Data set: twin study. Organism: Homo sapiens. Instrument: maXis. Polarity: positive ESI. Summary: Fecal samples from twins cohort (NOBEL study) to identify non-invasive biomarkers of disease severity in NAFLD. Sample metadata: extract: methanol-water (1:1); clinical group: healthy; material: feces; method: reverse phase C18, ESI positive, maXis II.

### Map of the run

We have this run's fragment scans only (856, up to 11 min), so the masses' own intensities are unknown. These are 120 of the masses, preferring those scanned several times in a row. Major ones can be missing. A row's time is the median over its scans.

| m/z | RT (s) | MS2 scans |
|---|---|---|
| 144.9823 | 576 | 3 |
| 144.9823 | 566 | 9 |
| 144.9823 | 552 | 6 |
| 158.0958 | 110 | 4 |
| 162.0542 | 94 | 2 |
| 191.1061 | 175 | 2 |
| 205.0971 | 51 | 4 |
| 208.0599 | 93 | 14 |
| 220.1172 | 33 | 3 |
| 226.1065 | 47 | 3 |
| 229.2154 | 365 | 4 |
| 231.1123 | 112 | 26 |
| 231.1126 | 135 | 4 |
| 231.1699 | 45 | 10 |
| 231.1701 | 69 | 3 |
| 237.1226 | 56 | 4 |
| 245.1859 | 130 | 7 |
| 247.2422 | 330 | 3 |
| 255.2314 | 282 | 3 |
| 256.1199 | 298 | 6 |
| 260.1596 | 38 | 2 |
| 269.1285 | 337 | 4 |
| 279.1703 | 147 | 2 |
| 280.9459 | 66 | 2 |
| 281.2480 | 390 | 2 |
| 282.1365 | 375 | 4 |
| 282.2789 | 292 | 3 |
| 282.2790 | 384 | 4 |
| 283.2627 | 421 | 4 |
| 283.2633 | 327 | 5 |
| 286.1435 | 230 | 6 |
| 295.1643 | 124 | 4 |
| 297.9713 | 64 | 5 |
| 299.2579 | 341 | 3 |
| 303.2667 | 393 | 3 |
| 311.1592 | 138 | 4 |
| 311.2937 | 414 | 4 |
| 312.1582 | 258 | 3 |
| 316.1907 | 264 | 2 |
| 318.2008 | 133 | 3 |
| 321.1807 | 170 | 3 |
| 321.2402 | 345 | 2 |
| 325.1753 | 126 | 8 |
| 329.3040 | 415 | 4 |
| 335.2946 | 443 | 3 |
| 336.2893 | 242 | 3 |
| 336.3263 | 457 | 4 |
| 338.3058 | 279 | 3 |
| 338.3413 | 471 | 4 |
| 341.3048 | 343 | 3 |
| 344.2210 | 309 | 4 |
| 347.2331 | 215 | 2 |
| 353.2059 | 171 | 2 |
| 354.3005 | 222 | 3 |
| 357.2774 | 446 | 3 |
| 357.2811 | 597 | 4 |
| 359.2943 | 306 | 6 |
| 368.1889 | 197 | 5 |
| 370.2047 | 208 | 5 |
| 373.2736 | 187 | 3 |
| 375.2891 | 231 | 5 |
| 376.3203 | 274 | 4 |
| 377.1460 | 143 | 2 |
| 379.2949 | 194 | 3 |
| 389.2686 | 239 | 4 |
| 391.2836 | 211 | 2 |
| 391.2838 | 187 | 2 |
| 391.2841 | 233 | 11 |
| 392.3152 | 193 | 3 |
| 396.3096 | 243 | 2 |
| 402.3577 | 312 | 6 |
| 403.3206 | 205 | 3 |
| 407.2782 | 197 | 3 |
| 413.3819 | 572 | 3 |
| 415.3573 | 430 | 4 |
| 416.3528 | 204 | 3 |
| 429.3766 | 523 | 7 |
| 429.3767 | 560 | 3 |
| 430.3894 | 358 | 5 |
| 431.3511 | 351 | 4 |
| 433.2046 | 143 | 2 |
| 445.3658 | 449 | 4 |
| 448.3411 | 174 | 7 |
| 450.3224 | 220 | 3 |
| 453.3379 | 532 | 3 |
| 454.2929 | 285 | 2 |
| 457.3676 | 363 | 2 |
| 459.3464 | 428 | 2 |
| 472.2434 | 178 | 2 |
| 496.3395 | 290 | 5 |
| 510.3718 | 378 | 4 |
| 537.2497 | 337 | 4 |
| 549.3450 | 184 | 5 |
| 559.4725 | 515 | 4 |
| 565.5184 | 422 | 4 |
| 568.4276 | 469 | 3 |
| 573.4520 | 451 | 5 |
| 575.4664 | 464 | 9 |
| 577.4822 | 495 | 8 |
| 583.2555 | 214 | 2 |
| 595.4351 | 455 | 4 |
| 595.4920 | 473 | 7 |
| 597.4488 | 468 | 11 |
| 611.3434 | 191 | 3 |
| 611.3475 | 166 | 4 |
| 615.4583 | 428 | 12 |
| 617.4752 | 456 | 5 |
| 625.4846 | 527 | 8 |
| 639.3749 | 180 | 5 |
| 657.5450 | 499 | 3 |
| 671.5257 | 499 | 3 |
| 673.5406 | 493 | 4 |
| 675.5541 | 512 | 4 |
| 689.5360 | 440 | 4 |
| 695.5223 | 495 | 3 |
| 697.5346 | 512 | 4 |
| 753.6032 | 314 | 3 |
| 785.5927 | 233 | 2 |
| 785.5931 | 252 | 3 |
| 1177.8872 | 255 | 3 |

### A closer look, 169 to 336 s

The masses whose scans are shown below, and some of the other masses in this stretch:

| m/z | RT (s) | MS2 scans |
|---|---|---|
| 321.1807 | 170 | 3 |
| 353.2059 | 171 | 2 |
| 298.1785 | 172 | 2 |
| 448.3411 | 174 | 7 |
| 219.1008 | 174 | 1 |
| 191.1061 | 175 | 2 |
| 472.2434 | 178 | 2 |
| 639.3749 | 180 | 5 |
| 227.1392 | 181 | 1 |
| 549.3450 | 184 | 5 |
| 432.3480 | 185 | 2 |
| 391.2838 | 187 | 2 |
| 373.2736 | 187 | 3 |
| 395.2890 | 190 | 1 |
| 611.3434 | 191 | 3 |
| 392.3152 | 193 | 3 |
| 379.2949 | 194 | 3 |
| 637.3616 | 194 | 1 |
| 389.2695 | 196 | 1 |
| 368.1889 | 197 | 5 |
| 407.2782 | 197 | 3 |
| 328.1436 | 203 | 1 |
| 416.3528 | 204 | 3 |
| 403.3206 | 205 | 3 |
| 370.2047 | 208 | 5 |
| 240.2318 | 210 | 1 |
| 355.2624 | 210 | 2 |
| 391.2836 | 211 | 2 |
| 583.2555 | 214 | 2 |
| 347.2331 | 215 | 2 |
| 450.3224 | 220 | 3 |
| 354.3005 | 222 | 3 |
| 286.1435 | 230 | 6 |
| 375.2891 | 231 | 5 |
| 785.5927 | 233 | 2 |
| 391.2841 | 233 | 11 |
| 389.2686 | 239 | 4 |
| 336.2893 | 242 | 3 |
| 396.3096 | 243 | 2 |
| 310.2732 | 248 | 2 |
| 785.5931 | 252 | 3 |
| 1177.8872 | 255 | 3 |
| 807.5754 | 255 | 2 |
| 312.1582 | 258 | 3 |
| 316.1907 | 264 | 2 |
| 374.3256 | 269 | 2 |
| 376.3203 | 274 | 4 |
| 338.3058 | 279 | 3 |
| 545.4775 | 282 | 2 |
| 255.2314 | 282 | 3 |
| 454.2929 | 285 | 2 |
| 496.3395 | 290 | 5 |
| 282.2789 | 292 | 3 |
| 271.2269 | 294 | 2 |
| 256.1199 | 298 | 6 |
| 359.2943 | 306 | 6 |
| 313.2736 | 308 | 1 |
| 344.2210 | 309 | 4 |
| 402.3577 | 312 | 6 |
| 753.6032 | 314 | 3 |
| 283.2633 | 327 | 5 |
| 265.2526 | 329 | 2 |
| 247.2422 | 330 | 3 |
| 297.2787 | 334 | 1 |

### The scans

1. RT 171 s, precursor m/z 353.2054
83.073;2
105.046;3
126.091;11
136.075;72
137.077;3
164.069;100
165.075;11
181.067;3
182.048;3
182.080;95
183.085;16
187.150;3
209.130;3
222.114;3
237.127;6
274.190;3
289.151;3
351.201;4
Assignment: Best ion formula, uncertain: C18H29N2O5+.
Fragment ions:
  m/z 126.091 C7H12NO+
  m/z 136.075 C8H10NO+
  m/z 164.069 C9H10NO2+
  m/z 182.080 C9H12NO3+
  m/z 237.127 C17H17O+

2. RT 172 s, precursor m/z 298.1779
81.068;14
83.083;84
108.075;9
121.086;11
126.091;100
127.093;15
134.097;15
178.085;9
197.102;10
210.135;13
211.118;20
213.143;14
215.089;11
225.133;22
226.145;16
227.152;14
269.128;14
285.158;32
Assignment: Best ion formula, uncertain: C19H24NO2+. A better scan would help confirm this. Much of the strong signal is not assigned to this ion.

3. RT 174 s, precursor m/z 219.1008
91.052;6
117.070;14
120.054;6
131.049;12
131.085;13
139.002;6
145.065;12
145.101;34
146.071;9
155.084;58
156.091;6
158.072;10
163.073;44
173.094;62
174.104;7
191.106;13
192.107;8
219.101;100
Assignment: Ion formula C13H15O3+; adduct and structure open. Class: Phenylpropanoic acids.
Fragment ions:
  m/z 117.070 C9H9+
  m/z 131.049 C9H7O+ loss of C4H8O2
  m/z 131.085 C10H11+ loss of C3H4O3
  m/z 145.065 C10H9O+ loss of C3H6O2
  m/z 145.101 C11H13+ loss of C2H2O3
  m/z 146.071 C10H10O+•
  m/z 155.084 C12H11+ loss of CH2O2 + H2O
  m/z 158.072 C11H10O+•
  m/z 174.104 C12H14O+•
  m/z 191.106 C12H15O2+ loss of CO
  m/z 219.101 precursor

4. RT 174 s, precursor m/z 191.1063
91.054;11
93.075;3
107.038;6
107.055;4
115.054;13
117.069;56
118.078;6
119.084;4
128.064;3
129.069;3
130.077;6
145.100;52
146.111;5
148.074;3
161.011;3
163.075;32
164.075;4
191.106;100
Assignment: Ion formula C12H15O2+; adduct and structure open. May be an in-source fragment.
Fragment ions:
  m/z 91.054 C7H7+
  m/z 115.054 C9H7+ loss of C3H8O2
  m/z 117.069 C9H9+ loss of C3H6O2
  m/z 119.084 C9H11+ loss of C3H4O2
  m/z 129.069 C10H9+ loss of C2H6O2
  m/z 130.077 C10H10+•
  m/z 145.100 C11H13+ loss of CH2O2
  m/z 163.075 C10H11O2+ loss of C2H4
  m/z 191.106 precursor

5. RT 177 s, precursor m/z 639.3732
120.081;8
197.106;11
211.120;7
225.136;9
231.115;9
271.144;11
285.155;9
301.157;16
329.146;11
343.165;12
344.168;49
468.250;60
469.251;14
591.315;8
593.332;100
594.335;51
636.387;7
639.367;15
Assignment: Ion C35H51N4O7+, likely [M+H]+ of C35H50N4O7; structure open. Class: Tetrapyrroles and derivatives.
Fragment ions:
  m/z 120.081 C8H10N+
  m/z 197.106 C13H13N2+
  m/z 231.115 C18H15+
  m/z 271.144 C16H19N2O2+
  m/z 285.155 C12H21N4O4+
  m/z 301.157 C22H21O+
  m/z 343.165 C19H23N2O4+
  m/z 344.168 C16H26NO7+
  m/z 468.250 C28H36O6+•
  m/z 591.315 C33H43N4O6+
  m/z 593.332 C33H45N4O6+ loss of C2H6O
  m/z 639.367 precursor

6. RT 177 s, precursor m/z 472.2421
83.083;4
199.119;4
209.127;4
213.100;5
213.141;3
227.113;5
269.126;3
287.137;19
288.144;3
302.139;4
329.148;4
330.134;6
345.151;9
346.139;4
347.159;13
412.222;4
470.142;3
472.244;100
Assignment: No confident match or formula.

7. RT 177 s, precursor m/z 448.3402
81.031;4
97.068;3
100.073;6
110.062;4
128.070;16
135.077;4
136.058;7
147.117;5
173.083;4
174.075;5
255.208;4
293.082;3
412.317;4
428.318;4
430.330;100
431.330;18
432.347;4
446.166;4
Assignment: Best ion formula, uncertain: C27H46NO4+. Class: Steroids and steroid derivatives.
Fragment ions:
  m/z 128.070 C6H10NO2+
  m/z 174.075 C7H12NO4+
  m/z 430.330 C27H44NO3+ loss of H2O

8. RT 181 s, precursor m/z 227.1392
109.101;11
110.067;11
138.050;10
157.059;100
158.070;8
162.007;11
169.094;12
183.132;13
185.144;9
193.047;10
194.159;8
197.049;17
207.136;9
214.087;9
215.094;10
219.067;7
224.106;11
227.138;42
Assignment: Best ion formula, uncertain: C11H19N2O3+.
Fragment ions:
  m/z 109.101 C8H13+
  m/z 157.059 C6H9N2O3+ loss of C5H10
  m/z 227.138 precursor
Structure candidates for C11H18N2O3 [M+H]+, most likely first:
  pentobarbital, CCCC(C)C1(CC)C(=O)NC(=O)NC1=O (26%)
  Amobarbital, CCC1(CCC(C)C)C(=O)N=C(O)NC1=O (8%)
  none of these (66%)

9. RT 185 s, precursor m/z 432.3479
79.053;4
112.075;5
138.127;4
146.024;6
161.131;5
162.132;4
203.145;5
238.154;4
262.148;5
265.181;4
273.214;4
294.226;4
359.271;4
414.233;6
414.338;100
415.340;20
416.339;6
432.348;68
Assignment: Ion formula C27H46NO3+; adduct and structure open. A better scan would help confirm this.

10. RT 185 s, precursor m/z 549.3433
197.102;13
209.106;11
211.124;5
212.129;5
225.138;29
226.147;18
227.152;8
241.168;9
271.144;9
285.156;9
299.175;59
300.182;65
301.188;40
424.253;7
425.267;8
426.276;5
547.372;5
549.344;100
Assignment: Ion C32H45N4O4+, likely [M+H]+ of C32H44N4O4; structure open. Class: Tetrapyrroles and derivatives. A better scan would help confirm this.
Fragment ions:
  m/z 197.102 C8H13N4O2+
  m/z 209.106 C14H13N2+
  m/z 225.138 C15H17N2+
  m/z 226.147 C15H18N2+•
  m/z 241.168 C16H21N2+
  m/z 271.144 C16H19N2O2+
  m/z 285.156 C12H21N4O4+
  m/z 299.175 C18H23N2O2+
  m/z 300.182 C18H24N2O2+•
  m/z 301.188 C18H25N2O2+
  m/z 425.267 C27H37O4+
  m/z 426.276 C30H36NO+
  m/z 549.344 precursor

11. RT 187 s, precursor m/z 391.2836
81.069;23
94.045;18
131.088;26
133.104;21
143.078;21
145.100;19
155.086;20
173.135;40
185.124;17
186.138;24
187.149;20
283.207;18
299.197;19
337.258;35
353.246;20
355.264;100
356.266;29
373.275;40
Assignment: Ion formula C24H39O4+; adduct and structure open. A better scan would help confirm this. Much of the strong signal is not assigned to this ion.

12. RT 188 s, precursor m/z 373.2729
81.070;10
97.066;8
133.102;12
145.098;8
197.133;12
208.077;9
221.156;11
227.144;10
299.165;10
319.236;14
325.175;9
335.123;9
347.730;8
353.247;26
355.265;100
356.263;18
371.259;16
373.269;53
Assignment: Fragments with one fitting formula: 81.070 C6H9+.

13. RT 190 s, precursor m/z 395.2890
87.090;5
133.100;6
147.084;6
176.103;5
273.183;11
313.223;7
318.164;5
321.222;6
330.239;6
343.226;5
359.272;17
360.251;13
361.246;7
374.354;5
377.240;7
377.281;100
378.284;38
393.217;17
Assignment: Best ion formula, uncertain: C22H39N2O4+.

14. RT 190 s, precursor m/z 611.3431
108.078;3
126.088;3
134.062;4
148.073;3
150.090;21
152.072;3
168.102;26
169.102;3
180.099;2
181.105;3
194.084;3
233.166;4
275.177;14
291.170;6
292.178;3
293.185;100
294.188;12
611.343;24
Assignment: Best ion formula, uncertain: C33H47N4O7+. Class: Tetrapyrroles and derivatives.
Fragment ions:
  m/z 150.090 C9H12NO+
  m/z 168.102 C9H14NO2+
  m/z 275.177 C21H23+
  m/z 291.170 C16H23N2O3+
  m/z 293.185 C16H25N2O3+
  m/z 611.343 precursor

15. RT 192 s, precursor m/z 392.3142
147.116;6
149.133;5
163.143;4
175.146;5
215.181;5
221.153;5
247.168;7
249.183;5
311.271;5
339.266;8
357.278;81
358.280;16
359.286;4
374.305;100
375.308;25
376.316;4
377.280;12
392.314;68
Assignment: Ion C24H42NO3+, likely [M+H]+ of C24H41NO3; structure open. Class: Steroids and steroid derivatives.
Fragment ions:
  m/z 147.116 C11H15+
  m/z 175.146 C13H19+
  m/z 221.153 C14H21O2+
  m/z 247.168 C16H23O2+
  m/z 249.183 C16H25O2+
  m/z 311.271 C23H35+
  m/z 339.266 C24H35O+ loss of 2 H2O + NH3
  m/z 357.278 C24H37O2+ loss of H2O + NH3
  m/z 374.305 C24H40NO2+ loss of H2O
  m/z 392.314 precursor
Structure candidates for C24H41NO3 [M+H]+, most likely first:
  CC(CCC(=O)O)C1CCC2C3C(O)CC4CC(N)CCC4(C)C3CCC12C (11%)
  CC(CCC(=O)O)C1CCC2C3CCC4CC(N)CCC4(C)C3CC(O)C12C (8%)
  none of these (81%)

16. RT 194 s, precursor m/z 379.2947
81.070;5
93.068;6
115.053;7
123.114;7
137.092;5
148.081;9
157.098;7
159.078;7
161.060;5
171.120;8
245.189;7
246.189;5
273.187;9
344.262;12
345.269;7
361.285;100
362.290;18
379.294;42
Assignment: Best ion formula, uncertain: C22H39N2O3+.
Fragment ions:
  m/z 81.070 C6H9+
  m/z 115.053 C9H7+
  m/z 137.092 C4H13N2O3+
  m/z 245.189 C17H25O+
  m/z 361.285 C22H37N2O2+ loss of H2O
  m/z 379.294 precursor

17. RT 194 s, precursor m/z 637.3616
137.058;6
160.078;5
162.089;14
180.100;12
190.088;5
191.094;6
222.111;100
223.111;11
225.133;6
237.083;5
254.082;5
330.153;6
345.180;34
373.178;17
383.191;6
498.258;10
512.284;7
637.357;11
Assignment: Best ion formula, uncertain: C35H49N4O7+. A better scan would help confirm this.
Fragment ions:
  m/z 137.058 C8H9O2+
  m/z 180.100 C8H12N4O+•
  m/z 222.111 C12H16NO3+
  m/z 223.111 C16H15O+
  m/z 330.153 C15H24NO7+
  m/z 345.180 C19H25N2O4+
  m/z 373.178 C25H25O3+
  m/z 383.191 C17H27N4O6+
  m/z 498.258 C27H36N3O6+
  m/z 637.357 precursor

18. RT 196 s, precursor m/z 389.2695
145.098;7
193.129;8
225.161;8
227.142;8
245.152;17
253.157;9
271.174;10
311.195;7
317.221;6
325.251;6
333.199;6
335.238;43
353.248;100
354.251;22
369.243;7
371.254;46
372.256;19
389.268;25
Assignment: Ion formula C24H37O4+; adduct and structure open. Class: Steroids and steroid derivatives. A better scan would help confirm this.
Fragment ions:
  m/z 227.142 C16H19O+
  m/z 245.152 C16H21O2+
  m/z 325.251 C23H33O+ loss of CH2O2 + H2O
  m/z 353.248 C24H33O2+ loss of 2 H2O
  m/z 371.254 C24H35O3+ loss of H2O
  m/z 389.268 precursor
Structure candidates, most likely first:
  CC(CCC(=O)O)C1CCC2C3C(O)C(O)C4CC(O)CCC4(C)C3CC(O)C12C as [M+H-2H2O]+ (6%)
  3,12-Diketocholanic acid, CC(CCC(=O)O)C1CCC2C3CCC4CC(=O)CCC4(C)C3CC(=O)C12C as [M+H]+ (4%)
  none of these (90%)

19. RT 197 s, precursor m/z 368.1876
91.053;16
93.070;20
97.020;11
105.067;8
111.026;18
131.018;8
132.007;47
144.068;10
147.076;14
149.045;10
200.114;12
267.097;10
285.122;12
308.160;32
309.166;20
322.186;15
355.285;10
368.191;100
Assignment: Fragments with one fitting formula: 93.070 C7H9+, 91.053 C7H7+.

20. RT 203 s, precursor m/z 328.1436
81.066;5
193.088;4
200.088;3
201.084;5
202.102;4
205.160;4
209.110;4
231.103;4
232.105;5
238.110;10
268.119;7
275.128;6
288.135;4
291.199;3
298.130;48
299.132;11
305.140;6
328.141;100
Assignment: Mass differences fit CH2O to 298.130.

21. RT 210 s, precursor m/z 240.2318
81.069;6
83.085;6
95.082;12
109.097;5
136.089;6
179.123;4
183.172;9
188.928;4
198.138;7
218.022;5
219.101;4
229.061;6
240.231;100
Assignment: Best ion formula, uncertain: C15H30NO+.

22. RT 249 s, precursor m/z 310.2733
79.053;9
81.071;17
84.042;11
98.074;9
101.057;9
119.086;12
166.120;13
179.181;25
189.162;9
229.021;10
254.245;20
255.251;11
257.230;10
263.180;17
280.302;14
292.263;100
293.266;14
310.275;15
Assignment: Ion formula C19H36NO2+; adduct and structure open.

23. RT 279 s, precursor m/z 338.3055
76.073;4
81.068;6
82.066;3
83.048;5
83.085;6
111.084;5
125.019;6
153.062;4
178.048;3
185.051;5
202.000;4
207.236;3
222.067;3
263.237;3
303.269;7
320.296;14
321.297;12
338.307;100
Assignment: Fragments with one fitting formula: 83.085 C6H11+.

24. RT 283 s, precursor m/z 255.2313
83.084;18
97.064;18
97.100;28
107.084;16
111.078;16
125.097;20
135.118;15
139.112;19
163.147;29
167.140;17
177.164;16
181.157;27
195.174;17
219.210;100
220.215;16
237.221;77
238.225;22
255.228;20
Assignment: Ion formula C16H31O2+; adduct and structure open.
Fragment ions:
  m/z 83.084 C6H11+
  m/z 97.064 C6H9O+
  m/z 97.100 C7H13+
  m/z 139.112 C9H15O+
  m/z 181.157 C12H21O+ loss of C4H10O
  m/z 195.174 C13H23O+ loss of C3H8O
  m/z 219.210 C16H27+ loss of 2 H2O
  m/z 237.221 C16H29O+ loss of H2O
  m/z 255.228 precursor

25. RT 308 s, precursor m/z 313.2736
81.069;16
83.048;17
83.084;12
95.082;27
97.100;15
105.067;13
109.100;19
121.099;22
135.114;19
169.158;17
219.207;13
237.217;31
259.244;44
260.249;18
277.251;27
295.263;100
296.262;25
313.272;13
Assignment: Ion formula C19H37O3+; adduct and structure open.
Fragment ions:
  m/z 81.069 C6H9+
  m/z 83.048 C5H7O+
  m/z 83.084 C6H11+
  m/z 97.100 C7H13+
  m/z 109.100 C8H13+
  m/z 169.158 C11H21O+
  m/z 277.251 C19H33O+ loss of 2 H2O
  m/z 295.263 C19H35O2+ loss of H2O
  m/z 313.272 precursor

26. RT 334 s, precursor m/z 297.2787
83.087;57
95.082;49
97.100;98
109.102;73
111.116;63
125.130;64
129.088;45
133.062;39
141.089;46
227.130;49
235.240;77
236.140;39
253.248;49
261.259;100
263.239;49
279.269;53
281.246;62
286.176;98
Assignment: Fragments with one fitting formula: 111.116 C8H15+, 109.102 C8H13+, 97.100 C7H13+.

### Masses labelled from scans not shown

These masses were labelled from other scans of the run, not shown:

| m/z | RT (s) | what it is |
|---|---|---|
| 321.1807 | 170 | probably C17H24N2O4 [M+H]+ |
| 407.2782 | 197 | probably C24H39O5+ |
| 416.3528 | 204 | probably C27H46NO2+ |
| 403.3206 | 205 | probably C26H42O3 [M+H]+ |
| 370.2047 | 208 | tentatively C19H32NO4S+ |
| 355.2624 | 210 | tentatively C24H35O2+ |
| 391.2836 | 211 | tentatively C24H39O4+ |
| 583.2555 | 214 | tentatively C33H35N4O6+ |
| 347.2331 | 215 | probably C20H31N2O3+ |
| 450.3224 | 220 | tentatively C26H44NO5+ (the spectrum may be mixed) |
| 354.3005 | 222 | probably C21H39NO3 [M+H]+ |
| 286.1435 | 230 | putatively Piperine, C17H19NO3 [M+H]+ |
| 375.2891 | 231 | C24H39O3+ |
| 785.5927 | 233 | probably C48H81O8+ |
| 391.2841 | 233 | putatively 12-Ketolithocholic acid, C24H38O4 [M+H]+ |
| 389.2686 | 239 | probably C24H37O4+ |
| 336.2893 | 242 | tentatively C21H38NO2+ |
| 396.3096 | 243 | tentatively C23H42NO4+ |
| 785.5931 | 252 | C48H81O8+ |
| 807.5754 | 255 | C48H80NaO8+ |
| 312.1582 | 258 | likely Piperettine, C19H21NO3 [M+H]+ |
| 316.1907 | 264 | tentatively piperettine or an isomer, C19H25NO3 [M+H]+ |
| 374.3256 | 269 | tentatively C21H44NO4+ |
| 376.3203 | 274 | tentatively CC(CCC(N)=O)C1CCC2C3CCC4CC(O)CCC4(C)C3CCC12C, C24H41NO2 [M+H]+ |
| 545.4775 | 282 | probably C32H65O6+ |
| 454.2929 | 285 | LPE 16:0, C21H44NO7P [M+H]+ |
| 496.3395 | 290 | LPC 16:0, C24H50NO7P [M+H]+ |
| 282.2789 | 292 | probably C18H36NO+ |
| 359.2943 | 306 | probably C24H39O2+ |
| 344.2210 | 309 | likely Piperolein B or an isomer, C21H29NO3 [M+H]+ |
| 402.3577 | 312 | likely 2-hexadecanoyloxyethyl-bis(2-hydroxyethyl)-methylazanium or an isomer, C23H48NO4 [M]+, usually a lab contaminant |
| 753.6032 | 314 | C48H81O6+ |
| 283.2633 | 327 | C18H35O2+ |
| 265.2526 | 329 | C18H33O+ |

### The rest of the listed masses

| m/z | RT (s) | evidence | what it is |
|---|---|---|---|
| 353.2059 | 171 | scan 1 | tentatively C18H29N2O5+ |
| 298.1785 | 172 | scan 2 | tentatively C19H24NO2+ (the spectrum may be mixed) |
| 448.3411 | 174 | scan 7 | tentatively C27H46NO4+ |
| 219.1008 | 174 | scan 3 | C13H15O3+ |
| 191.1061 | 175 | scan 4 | C12H15O2+ |
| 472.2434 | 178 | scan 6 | not assigned |
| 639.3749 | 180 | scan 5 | probably C35H50N4O7 [M+H]+ |
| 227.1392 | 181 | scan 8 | tentatively C11H19N2O3+ |
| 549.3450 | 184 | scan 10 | probably C32H44N4O4 [M+H]+ |
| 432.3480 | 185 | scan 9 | probably C27H46NO3+ |
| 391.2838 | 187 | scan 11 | probably C24H39O4+ (the spectrum may be mixed) |
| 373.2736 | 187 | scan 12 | not assigned |
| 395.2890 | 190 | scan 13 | tentatively C22H39N2O4+ |
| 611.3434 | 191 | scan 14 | tentatively C33H47N4O7+ |
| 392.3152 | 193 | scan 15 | probably C24H41NO3 [M+H]+ |
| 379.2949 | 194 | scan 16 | tentatively C22H39N2O3+ |
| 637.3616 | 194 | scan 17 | tentatively C35H49N4O7+ |
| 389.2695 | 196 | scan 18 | probably C24H37O4+ |
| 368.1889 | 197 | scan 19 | not assigned |
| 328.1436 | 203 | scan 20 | not assigned |
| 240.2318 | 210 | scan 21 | tentatively C15H30NO+ |
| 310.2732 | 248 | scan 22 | probably C19H36NO2+ |
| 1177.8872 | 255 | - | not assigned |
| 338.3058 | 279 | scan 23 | not assigned |
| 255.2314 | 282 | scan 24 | C16H31O2+ |
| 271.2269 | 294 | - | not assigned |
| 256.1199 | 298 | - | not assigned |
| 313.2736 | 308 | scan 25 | C19H37O3+ |
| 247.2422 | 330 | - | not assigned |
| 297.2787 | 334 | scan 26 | not assigned |